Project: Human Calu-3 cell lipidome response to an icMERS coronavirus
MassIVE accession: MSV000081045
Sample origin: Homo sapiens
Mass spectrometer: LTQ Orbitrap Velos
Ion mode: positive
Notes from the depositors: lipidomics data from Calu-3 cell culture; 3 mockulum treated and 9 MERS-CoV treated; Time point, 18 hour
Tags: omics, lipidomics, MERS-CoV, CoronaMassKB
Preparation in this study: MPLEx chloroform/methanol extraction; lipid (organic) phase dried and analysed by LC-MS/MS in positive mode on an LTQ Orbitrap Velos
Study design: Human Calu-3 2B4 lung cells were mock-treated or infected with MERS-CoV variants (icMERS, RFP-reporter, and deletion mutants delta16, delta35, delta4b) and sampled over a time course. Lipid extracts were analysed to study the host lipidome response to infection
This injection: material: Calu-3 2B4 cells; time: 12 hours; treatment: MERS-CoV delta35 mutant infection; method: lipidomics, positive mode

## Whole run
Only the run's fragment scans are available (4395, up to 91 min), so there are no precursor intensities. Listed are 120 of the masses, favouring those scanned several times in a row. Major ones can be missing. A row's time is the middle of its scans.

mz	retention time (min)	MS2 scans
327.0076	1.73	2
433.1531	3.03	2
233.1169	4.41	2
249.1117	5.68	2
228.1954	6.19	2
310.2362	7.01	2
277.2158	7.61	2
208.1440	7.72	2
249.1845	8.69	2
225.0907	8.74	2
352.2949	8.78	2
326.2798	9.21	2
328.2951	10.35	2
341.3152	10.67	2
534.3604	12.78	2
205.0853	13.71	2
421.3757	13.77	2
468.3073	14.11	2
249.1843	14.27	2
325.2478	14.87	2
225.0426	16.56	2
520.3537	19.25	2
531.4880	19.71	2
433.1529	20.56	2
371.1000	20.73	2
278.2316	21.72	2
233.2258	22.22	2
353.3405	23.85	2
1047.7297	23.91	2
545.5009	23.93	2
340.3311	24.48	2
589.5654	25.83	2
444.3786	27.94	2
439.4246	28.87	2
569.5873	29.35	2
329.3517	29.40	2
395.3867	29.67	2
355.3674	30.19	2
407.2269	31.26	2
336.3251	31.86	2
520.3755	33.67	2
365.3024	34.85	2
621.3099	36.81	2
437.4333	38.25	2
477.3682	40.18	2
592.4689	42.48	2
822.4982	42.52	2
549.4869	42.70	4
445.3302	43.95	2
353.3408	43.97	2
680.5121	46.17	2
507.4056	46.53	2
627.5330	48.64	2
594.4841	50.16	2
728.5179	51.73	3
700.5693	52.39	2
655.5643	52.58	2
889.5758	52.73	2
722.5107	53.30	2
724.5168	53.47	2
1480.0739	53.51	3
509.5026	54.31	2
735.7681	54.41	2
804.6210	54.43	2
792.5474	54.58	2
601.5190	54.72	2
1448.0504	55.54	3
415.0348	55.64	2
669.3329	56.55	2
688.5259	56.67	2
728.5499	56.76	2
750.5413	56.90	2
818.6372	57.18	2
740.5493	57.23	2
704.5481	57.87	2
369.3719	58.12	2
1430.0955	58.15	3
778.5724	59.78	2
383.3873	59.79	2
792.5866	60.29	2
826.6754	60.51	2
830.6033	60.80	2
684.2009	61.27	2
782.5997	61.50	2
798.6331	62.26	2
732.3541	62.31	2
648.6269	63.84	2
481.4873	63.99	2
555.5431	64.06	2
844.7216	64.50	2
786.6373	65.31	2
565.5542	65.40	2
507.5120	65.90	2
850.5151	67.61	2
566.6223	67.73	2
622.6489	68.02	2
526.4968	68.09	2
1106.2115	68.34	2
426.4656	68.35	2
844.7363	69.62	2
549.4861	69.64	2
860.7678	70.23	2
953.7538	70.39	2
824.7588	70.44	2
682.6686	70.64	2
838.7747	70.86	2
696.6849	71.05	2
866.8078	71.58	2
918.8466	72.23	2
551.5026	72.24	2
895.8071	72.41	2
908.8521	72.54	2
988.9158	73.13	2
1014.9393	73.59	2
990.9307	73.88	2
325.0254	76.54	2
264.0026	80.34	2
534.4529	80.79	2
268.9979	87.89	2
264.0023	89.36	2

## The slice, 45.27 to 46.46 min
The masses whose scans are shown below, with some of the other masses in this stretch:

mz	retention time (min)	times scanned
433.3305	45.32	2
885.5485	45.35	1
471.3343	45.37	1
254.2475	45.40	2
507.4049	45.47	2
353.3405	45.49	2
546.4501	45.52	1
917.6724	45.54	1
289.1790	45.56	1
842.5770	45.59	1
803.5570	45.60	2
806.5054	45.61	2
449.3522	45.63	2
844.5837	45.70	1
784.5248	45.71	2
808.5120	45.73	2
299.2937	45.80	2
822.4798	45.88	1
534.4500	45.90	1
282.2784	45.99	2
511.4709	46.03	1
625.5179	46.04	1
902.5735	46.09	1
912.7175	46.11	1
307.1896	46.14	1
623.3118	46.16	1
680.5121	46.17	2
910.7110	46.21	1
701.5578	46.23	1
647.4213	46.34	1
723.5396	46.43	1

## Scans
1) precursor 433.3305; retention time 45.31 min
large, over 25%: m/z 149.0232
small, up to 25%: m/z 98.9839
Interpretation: Ion formula probably C27H45O4+.
Annotated peaks:
  149.0232 = C8H5O3+
Chance of each structure for C27H44O4 [M+H]+:
  16% 2-O-decyl 1-O-nonyl benzene-1,2-dicarboxylate, CCCCCCCCCCOC(=O)c1ccccc1C(=O)OCCCCCCCCC
  84% something else

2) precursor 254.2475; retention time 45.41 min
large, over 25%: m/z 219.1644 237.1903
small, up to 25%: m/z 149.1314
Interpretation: Ion formula C16H32NO+; adduct and structure open. A better scan would help confirm this. Some main peaks are unassigned, so the spectrum may be mixed.

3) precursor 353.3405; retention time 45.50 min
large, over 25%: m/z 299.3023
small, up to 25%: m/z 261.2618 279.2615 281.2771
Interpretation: Ion formula probably C23H45O2+. A better scan would help confirm this.

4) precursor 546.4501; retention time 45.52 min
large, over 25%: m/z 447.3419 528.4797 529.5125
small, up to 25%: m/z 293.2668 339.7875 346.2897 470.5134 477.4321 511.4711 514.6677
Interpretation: Ion formula probably C34H60NO4+. Some main peaks are unassigned, so the spectrum may be mixed.

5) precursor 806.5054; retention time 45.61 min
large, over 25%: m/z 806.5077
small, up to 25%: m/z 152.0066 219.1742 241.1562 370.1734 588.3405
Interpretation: [M+Na]+ of C48H69N3O6; a weak lead is CC(C)Cc1cc(Cn2c(=O)n(Cc3cc(CC(C)C)c(O)c(C(C)(C)C)c3)c(=O)n(Cc3cc(CC(C)C)c(O)c(C(C)(C)C)c3)c2=O)cc(C(C)(C)C)c1O or something close to it. Class: Benzene and substituted derivatives.
Annotated peaks:
  806.5077 = precursor
  370.1734 = C18H25N3NaO4+
  241.1562 = C15H22NaO+
  219.1742 = C15H23O+
  152.0066 = C3H3N3NaO3+

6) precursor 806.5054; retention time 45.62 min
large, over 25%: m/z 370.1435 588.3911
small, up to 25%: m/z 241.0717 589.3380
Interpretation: C48H69N3NaO6+; most likely C48H69N3O6 as [M+Na]+. No structure assigned. A better scan would help confirm this.
Annotated peaks:
  589.3380 = C37H46N2NaO3+
  588.3911 = C38H51N3NaO+
  370.1435 = C24H20NO3+

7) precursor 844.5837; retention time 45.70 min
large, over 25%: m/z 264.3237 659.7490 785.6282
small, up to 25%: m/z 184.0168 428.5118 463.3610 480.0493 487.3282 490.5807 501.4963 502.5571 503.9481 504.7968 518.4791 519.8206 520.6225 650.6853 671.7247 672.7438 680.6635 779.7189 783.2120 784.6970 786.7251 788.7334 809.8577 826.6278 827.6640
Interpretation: Ion formula probably C49H83NO8P+. Some main peaks are unassigned, so the spectrum may be mixed.

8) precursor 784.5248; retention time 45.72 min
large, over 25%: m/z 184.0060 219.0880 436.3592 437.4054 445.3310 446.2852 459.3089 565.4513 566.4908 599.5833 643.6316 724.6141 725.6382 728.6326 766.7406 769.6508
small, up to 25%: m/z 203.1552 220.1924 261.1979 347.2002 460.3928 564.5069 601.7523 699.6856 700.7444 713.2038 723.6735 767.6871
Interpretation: Ion formula probably C48H70N3O6+. Another ion of the same compound would help confirm this.

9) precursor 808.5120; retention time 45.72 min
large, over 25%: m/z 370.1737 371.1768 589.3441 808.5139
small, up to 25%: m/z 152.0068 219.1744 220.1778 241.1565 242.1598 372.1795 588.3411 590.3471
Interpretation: Ion formula probably C48H69N3NaO6+. What was isolated is the M+2 isotope of that ion.

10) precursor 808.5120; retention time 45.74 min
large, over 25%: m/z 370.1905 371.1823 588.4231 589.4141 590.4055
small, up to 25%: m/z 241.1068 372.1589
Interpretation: Ion formula probably C48H69N3NaO6+. What was isolated is the M+2 isotope of that ion.

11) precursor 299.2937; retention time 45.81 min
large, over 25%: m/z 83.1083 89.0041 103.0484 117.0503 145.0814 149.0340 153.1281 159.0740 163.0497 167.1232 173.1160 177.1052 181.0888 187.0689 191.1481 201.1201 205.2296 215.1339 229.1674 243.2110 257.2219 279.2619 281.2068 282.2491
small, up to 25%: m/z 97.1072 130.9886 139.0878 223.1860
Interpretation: Ion formula C19H39O2+; adduct and structure open. A better scan would help confirm this. Some main peaks are unassigned, so the spectrum may be mixed.

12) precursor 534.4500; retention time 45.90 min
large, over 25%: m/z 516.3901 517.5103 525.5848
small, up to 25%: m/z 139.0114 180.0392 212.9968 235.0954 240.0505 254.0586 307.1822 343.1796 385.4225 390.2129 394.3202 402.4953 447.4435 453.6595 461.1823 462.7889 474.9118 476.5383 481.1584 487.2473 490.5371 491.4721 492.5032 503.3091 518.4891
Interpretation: Ion formula probably C33H60NO4+. A better scan would help confirm this.

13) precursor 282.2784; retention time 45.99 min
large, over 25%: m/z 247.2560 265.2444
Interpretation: Ion formula C18H36NO+; adduct and structure open. A better scan would help confirm this. Some main peaks are unassigned, so the spectrum may be mixed.

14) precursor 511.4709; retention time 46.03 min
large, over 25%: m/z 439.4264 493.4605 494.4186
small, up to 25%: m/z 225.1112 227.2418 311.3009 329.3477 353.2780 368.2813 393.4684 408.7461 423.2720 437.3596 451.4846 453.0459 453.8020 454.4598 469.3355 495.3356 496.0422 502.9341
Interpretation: Ion formula C32H63O4+; adduct and structure open.

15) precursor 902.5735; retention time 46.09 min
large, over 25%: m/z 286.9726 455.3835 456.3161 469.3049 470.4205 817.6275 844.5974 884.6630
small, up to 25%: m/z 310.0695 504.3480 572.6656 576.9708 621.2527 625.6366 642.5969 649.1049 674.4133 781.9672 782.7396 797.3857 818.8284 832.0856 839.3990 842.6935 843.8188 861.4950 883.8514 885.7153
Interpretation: Ion formula probably C47H85NO13P+.

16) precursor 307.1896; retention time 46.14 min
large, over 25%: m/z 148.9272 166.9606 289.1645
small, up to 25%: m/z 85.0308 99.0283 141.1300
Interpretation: Ion formula probably C18H27O4+. A better scan would help confirm this. Some main peaks are unassigned, so the spectrum may be mixed.

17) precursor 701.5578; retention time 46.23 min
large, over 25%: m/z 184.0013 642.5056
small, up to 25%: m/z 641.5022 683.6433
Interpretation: Ion formula probably C39H78N2O6P+. Another ion of the same compound would help confirm this.

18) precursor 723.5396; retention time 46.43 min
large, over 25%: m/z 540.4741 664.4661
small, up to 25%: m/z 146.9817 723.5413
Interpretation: Tentatively the lipid SM 34:2;O2 (C39H77N2O6P, [M+Na]+).
Annotated peaks:
  723.5413 = precursor
  664.4661 = C36H68NNaO6P+ loss of C3H9N
  540.4741 = C34H63NNaO2+ loss of C5H14NO4P
  146.9817 = C2H5NaO4P+

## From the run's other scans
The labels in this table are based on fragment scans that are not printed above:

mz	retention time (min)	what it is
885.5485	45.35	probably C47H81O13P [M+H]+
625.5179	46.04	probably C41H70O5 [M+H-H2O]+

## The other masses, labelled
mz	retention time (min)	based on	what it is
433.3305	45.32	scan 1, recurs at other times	tentatively C27H45O4+ (perhaps background, or a peak's tail)
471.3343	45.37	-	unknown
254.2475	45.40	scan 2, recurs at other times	probably C16H32NO+ (the spectrum may be mixed) (perhaps background, or a peak's tail)
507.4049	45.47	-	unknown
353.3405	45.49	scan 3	tentatively C23H45O2+
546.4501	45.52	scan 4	tentatively C34H60NO4+ (the spectrum may be mixed)
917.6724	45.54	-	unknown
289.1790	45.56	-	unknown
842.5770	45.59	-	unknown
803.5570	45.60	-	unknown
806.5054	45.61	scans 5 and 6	tentatively CC(C)Cc1cc(Cn2c(=O)n(Cc3cc(CC(C)C)c(O)c(C(C)(C)C)c3)c(=O)n(Cc3cc(CC(C)C)c(O)c(C(C)(C)C)c3)c2=O)cc(C(C)(C)C)c1O or an isomer, C48H69N3O6 [M+Na]+, usually a lab contaminant
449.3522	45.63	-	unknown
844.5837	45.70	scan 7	tentatively C49H83NO8P+ (the spectrum may be mixed)
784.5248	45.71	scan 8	tentatively C48H70N3O6+
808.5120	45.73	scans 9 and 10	perhaps an isotope peak of C48H69N3NaO6+
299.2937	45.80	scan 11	probably C19H39O2+ (the spectrum may be mixed)
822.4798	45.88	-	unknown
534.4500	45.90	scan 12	tentatively C33H60NO4+
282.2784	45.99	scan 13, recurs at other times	probably C18H36NO+ (the spectrum may be mixed) (perhaps background, or a peak's tail)
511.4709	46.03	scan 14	probably C32H63O4+
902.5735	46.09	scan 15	tentatively C47H85NO13P+
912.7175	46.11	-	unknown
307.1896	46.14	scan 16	tentatively C18H27O4+ (the spectrum may be mixed)
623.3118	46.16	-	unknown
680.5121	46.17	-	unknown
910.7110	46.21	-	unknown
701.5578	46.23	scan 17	tentatively C39H78N2O6P+
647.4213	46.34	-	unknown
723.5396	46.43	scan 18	tentatively SM 34:2;O2, C39H77N2O6P [M+Na]+